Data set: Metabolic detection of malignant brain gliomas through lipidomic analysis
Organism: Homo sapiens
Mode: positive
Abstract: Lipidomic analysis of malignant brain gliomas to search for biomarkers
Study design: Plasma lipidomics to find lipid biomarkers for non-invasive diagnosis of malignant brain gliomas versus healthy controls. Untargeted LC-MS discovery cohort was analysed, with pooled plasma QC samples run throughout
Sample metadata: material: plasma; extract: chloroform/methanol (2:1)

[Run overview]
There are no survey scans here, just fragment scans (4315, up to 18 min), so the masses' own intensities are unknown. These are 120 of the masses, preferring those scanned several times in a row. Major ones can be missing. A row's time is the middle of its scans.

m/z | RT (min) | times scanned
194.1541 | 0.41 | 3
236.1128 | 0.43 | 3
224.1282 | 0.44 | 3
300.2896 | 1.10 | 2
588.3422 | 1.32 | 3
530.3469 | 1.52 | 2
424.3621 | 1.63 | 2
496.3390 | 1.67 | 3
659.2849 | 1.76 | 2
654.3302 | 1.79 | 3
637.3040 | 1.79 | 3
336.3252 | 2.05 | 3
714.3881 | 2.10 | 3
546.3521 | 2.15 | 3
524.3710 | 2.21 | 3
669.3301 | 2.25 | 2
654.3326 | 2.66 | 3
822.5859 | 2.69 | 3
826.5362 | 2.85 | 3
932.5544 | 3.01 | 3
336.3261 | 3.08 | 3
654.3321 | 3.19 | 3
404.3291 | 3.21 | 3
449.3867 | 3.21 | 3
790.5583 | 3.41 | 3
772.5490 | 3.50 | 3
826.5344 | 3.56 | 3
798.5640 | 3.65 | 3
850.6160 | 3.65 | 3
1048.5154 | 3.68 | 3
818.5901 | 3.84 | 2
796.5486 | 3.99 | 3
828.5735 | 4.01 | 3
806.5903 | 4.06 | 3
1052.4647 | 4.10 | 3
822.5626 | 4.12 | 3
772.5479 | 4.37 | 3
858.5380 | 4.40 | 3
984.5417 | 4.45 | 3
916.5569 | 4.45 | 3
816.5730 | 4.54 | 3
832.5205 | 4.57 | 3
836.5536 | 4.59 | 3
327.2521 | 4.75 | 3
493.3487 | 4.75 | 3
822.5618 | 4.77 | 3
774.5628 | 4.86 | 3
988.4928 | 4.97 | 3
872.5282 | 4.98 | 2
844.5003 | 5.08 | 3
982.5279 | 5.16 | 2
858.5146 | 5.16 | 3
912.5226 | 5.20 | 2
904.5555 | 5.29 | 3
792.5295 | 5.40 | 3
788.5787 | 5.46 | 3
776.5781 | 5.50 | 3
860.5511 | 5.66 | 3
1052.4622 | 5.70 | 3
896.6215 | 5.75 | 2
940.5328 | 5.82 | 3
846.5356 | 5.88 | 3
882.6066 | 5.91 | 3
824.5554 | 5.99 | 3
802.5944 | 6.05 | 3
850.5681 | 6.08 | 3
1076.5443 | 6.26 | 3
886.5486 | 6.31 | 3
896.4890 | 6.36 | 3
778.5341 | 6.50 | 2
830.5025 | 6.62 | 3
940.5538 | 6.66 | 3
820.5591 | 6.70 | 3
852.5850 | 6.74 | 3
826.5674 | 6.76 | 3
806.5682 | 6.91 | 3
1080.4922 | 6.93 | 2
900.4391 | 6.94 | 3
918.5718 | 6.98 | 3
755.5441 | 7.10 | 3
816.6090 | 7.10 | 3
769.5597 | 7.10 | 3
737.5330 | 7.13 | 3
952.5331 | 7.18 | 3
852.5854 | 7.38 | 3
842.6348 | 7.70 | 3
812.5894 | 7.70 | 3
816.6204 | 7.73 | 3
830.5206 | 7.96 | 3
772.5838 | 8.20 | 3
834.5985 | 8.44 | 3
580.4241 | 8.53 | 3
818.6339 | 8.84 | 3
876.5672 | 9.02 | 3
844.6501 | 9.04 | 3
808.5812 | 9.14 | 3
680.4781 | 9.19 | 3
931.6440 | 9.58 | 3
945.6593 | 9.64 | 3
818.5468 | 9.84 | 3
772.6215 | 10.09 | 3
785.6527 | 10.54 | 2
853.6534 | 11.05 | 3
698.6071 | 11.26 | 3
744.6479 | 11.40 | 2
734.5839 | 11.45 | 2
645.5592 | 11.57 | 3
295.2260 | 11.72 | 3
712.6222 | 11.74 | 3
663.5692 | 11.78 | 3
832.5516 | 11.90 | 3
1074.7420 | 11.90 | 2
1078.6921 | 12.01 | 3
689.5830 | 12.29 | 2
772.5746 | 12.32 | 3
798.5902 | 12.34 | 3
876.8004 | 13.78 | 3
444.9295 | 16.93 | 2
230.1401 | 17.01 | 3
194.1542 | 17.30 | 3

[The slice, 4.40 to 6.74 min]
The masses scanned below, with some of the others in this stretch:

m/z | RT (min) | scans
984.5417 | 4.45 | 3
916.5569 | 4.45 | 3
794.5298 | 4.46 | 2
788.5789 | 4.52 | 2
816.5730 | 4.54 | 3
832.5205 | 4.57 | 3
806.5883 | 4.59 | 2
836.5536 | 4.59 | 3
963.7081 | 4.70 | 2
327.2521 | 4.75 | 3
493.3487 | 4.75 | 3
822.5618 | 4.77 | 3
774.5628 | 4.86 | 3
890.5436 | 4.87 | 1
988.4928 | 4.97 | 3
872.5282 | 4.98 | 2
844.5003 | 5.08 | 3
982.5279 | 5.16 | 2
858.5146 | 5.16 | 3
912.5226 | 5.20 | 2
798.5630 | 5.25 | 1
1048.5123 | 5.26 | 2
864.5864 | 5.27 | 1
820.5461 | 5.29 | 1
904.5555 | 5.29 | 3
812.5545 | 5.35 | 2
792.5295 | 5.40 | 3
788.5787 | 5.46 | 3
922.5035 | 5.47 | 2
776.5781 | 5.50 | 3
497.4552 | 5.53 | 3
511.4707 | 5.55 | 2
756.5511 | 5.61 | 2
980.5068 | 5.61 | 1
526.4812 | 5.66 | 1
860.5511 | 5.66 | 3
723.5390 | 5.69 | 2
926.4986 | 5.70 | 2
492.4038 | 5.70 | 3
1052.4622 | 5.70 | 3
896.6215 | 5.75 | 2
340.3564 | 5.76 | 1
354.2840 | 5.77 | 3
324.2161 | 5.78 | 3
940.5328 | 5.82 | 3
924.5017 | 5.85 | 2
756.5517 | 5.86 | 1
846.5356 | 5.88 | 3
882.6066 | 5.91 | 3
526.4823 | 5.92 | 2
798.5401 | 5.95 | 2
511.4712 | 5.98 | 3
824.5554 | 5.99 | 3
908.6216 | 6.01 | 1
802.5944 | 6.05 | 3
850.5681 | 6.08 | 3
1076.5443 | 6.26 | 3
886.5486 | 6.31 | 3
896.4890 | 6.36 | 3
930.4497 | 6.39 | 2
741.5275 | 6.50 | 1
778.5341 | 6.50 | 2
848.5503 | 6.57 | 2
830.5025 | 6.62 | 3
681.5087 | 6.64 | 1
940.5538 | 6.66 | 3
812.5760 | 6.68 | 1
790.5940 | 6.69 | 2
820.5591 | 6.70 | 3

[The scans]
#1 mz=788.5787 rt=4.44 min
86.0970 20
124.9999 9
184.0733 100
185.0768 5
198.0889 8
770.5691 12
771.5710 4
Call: Ion formula probably C43H83NO9P+.
Assigned peaks:
770.5691 C43H81NO8P+ (H2O lost)
198.0889 C6H17NO4P+
124.9999 C2H6O4P+
86.0970 C5H12N+

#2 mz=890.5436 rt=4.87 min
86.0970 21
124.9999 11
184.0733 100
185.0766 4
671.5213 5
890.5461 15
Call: Ion formula probably C47H82NNaO11P+. This ion alone may not settle the call. (p = 0.59).
Assigned peaks:
890.5461 precursor
86.0970 C5H12N+

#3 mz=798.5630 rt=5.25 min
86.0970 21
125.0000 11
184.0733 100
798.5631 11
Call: [M+H]+ of PC 36:4;O, C44H80NO9P. (p = 0.97).
Assigned peaks:
798.5631 precursor
125.0000 C2H6O4P+
86.0970 C5H12N+

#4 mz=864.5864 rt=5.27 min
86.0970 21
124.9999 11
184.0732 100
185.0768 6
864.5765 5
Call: Ion formula probably C52H83NO7P+. This ion alone may not settle the call. (p = 0.65).
Assigned peaks:
124.9999 C2H6O4P+
86.0970 C5H12N+

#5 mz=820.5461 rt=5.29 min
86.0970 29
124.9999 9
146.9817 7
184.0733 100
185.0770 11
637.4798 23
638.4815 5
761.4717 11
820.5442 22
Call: Appears at about the same time as scan 3, and together they fit one molecule, C44H80NO9P, as [M+H]+ there and [M+Na]+ here. So this ion is probably C44H80NNaO9P+.
Assigned peaks:
820.5442 precursor
761.4717 C41H71NaO9P+ (C3H9N lost)
146.9817 C2H5NaO4P+
86.0970 C5H12N+

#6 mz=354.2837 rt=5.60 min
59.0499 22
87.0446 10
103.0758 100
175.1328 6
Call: Likely formula C17H36O6 ([M+NH4]+, ion C17H40NO6+). (p = 0.95).
Candidates for C17H36O6 [M+NH4]+, with the chance of each:
CCCCOCCOCCOCOCCOCCOCCCC: 42%
other: 58%
Assigned peaks:
175.1328 C9H19O3+
103.0758 C5H11O2+
87.0446 C4H7O2+
59.0499 C3H7O+

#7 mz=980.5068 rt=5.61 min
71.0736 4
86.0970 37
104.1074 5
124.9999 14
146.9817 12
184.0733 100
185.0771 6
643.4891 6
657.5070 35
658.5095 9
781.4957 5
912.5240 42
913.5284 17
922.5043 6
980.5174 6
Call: Low-mass fragments fit 104.1074 C5H14NO+, 86.0970 C5H12N+.

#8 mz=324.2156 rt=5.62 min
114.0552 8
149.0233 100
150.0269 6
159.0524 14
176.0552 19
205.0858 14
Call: Likely formula C18H26O4 ([M+NH4]+, ion C18H30NO4+). (p = 0.91).
Assigned peaks:
149.0233 C8H5O3+

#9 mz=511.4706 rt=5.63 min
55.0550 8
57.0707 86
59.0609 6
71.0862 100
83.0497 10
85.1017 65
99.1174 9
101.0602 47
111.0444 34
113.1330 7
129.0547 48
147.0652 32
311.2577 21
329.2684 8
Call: The ion is C32H63O4+. (p = 0.98).
Assigned peaks:
329.2684 C19H37O4+
311.2577 C19H35O3+
147.0652 C6H11O4+
129.0547 C6H9O3+
113.1330 C8H17+
111.0444 C6H7O2+
101.0602 C5H9O2+
99.1174 C7H15+
85.1017 C6H13+
83.0497 C5H7O+
71.0862 C5H11+
57.0707 C4H9+
55.0550 C4H7+

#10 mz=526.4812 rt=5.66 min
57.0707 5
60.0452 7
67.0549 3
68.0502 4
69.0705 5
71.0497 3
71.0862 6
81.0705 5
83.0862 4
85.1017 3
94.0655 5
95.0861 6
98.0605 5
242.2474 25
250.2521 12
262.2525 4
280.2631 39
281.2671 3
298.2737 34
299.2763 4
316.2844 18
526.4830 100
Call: The ion is C32H64NO4+. (p = 0.95).
Assigned peaks:
526.4830 precursor
316.2844 C18H38NO3+
298.2737 C18H36NO2+
280.2631 C18H34NO+
262.2525 C18H32N+
250.2521 C17H32N+
242.2474 C15H32NO+
98.0605 C5H8NO+
95.0861 C7H11+
94.0655 C6H8N+
85.1017 C6H13+
83.0862 C6H11+
81.0705 C6H9+
71.0862 C5H11+
71.0497 C4H7O+
69.0705 C5H9+
68.0502 C4H6N+
67.0549 C5H7+
60.0452 C2H6NO+
57.0707 C4H9+

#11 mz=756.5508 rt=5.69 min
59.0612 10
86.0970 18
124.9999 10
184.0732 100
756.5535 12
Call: Level 3: PC 34:3 | C42H78NO8P | [M+H]+. Sum composition; the individual chains are not resolved.
Assigned peaks:
756.5535 precursor
124.9999 C2H6O4P+
86.0970 C5H12N+

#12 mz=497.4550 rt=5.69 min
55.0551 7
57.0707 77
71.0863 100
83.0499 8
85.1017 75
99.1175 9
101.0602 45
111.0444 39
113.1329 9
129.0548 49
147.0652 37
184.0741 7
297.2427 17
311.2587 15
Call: The ion is C31H61O4+. (p = 0.99). Class: Fatty Acyls.
Assigned peaks:
311.2587 C19H35O3+
297.2427 C18H33O3+
147.0652 C6H11O4+
129.0548 C6H9O3+
113.1329 C8H17+
111.0444 C6H7O2+
101.0602 C5H9O2+
99.1175 C7H15+
85.1017 C6H13+
83.0499 C5H7O+
71.0863 C5H11+
57.0707 C4H9+
55.0551 C4H7+

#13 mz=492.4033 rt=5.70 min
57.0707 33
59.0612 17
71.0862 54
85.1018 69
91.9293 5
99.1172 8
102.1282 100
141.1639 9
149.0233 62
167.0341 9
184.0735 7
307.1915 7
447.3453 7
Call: The ion is C30H54NO4+. (p = 0.97).
Assigned peaks:
447.3453 C28H47O4+ (C2H7N lost)
307.1915 C18H27O4+
167.0341 C8H7O4+
149.0233 C8H5O3+
141.1639 C10H21+
99.1172 C7H15+
85.1018 C6H13+
71.0862 C5H11+
57.0707 C4H9+

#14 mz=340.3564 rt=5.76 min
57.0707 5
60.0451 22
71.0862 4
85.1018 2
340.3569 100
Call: The ion is C22H46NO+. (p = 1.00).
Assigned peaks:
340.3569 precursor
85.1018 C6H13+
71.0862 C5H11+
60.0451 C2H6NO+
57.0707 C4H9+

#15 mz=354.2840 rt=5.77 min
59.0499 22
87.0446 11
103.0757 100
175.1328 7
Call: Likely formula C17H36O6 ([M+NH4]+, ion C17H40NO6+). (p = 0.95).
Candidates for C17H36O6 [M+NH4]+, with the chance of each:
CCCCOCCOCCOCOCCOCCOCCCC: 42%
other: 58%
Assigned peaks:
175.1328 C9H19O3+
103.0757 C5H11O2+
87.0446 C4H7O2+
59.0499 C3H7O+

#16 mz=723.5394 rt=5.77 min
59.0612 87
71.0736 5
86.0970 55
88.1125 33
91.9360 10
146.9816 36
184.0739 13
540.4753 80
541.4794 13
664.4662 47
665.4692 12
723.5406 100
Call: [M+Na]+ of SM 34:2;O2, C39H77N2O6P. (p = 0.96).
Assigned peaks:
723.5406 precursor
664.4662 C36H68NNaO6P+ (C3H9N lost)
88.1125 C5H14N+
86.0970 C5H12N+
59.0612 C2H7N2+

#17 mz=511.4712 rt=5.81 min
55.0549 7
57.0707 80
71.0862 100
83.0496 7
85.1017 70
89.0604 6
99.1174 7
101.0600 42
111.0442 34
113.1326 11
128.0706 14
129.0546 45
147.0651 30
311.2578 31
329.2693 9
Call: The ion is C32H63O4+. (p = 0.99). Class: Fatty Acyls.
Assigned peaks:
329.2693 C19H37O4+
311.2578 C19H35O3+
147.0651 C6H11O4+
129.0546 C6H9O3+
113.1326 C8H17+
111.0442 C6H7O2+
101.0600 C5H9O2+
99.1174 C7H15+
85.1017 C6H13+
83.0496 C5H7O+
71.0862 C5H11+
57.0707 C4H9+
55.0549 C4H7+

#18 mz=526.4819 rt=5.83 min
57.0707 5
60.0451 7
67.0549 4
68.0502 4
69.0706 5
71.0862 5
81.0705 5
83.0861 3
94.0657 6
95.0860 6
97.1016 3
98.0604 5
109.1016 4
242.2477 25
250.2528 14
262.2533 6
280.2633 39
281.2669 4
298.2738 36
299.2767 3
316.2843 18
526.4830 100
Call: The ion is C32H64NO4+. (p = 0.95).
Assigned peaks:
526.4830 precursor
316.2843 C18H38NO3+
298.2738 C18H36NO2+
280.2633 C18H34NO+
262.2533 C18H32N+
250.2528 C17H32N+
242.2477 C15H32NO+
109.1016 C8H13+
98.0604 C5H8NO+
97.1016 C7H13+
95.0860 C7H11+
94.0657 C6H8N+
83.0861 C6H11+
81.0705 C6H9+
71.0862 C5H11+
69.0706 C5H9+
68.0502 C4H6N+
67.0549 C5H7+
60.0451 C2H6NO+
57.0707 C4H9+

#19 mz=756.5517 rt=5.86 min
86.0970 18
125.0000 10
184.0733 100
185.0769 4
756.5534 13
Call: [M+H]+ of PC 34:3, C42H78NO8P (rule-based lipid annotation).
Assigned peaks:
756.5534 precursor
125.0000 C2H6O4P+
86.0970 C5H12N+

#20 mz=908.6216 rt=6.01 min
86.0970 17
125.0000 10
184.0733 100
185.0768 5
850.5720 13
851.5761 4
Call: A weak lead: PC 46:11, C54H86NO8P, [M+H]+. (p = 0.65).
Assigned peaks:
850.5720 C51H81NO7P+ (C3H6O lost)
125.0000 C2H6O4P+
86.0970 C5H12N+

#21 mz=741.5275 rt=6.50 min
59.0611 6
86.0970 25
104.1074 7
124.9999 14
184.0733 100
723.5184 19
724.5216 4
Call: Losses from the precursor: H2O to 723.5184. Low-mass fragments fit 104.1074 C5H14NO+, 86.0970 C5H12N+, 59.0611 C2H7N2+.

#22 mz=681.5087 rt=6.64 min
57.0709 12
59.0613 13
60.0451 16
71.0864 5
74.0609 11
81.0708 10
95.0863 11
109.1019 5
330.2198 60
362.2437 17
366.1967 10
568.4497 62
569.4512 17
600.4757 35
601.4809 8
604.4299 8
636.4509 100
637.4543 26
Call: Losses from the precursor: C2H7N to 636.4509. Low-mass fragments fit 95.0863 C7H11+, 81.0708 C6H9+, 74.0609 C3H8NO+, 60.0451 C2H6NO+, 59.0613 C2H7N2+, 57.0709 C4H9+.

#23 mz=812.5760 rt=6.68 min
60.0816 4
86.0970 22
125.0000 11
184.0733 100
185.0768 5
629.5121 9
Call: Ion formula probably C45H83NO9P+.
Assigned peaks:
125.0000 C2H6O4P+
86.0970 C5H12N+
60.0816 C3H10N+

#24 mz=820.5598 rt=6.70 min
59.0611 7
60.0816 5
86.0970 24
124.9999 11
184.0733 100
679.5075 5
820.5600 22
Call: Low-mass fragments fit 86.0970 C5H12N+, 59.0611 C2H7N2+.

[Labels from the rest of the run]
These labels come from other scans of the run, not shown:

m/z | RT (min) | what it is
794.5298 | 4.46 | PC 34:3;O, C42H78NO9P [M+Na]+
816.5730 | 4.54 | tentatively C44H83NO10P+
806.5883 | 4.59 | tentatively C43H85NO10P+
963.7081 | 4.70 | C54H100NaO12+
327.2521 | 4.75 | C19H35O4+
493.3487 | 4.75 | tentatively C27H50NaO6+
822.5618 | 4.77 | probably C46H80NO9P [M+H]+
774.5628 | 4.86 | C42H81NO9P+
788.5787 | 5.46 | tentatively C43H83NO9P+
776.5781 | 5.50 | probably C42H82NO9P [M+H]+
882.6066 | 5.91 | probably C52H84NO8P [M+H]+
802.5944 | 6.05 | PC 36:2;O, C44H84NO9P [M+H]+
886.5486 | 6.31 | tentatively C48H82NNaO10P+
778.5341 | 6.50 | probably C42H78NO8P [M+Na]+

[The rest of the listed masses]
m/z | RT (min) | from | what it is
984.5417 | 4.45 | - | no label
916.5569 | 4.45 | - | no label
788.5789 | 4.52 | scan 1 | tentatively C43H83NO9P+
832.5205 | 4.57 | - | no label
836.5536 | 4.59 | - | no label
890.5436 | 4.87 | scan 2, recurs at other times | tentatively C47H82NNaO11P+ (perhaps background, or a peak's tail)
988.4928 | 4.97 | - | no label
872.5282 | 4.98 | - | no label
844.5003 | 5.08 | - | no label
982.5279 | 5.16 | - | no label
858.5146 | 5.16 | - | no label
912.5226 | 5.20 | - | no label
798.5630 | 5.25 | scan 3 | PC 36:4;O, C44H80NO9P [M+H]+
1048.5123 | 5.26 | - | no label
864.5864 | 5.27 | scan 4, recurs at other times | tentatively C52H83NO7P+ (perhaps background, or a peak's tail)
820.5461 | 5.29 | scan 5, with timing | probably [M+Na]+ of the molecule that gives 798.5630 (PC 36:4;O)
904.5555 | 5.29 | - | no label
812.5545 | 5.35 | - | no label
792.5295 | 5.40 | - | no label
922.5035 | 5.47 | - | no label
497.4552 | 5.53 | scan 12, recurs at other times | C31H61O4+ (perhaps background, or a peak's tail)
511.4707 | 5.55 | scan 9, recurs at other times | C32H63O4+ (perhaps background, or a peak's tail)
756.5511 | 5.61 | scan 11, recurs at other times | PC 34:3, C42H78NO8P [M+H]+ (perhaps background, or a peak's tail)
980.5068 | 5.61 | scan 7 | no label
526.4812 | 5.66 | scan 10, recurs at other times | C32H64NO4+ (perhaps background, or a peak's tail)
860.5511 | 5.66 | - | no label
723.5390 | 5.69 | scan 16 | SM 34:2;O2, C39H77N2O6P [M+Na]+
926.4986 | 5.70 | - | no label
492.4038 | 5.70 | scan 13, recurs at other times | C30H54NO4+ (perhaps background, or a peak's tail)
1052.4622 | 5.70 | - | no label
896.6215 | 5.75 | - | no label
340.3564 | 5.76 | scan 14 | C22H46NO+
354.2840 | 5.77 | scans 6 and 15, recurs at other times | probably C17H36O6 [M+NH4]+ (perhaps background, or a peak's tail)
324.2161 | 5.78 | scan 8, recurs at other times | probably C18H26O4 [M+NH4]+ (perhaps background, or a peak's tail)
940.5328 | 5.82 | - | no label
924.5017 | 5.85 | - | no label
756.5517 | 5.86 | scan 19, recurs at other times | PC 34:3, C42H78NO8P [M+H]+ (perhaps background, or a peak's tail)
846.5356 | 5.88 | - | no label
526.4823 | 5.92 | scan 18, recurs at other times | C32H64NO4+ (perhaps background, or a peak's tail)
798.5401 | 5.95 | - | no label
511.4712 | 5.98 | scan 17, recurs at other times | C32H63O4+ (perhaps background, or a peak's tail)
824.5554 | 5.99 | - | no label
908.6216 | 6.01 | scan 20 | tentatively PC 46:11, C54H86NO8P [M+H]+
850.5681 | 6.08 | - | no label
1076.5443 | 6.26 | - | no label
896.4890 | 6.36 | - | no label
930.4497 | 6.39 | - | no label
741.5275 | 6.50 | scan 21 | no label
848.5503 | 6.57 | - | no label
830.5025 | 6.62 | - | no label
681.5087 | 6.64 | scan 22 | no label
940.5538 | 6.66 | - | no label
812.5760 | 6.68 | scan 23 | tentatively C45H83NO9P+
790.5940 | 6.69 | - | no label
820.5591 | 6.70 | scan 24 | no label

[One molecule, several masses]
- At 5.25 min, 2 masses probably come from one molecule, PC 36:4;O (C44H80NO9P): 798.5630 [M+H]+ and 820.5461 [M+Na]+.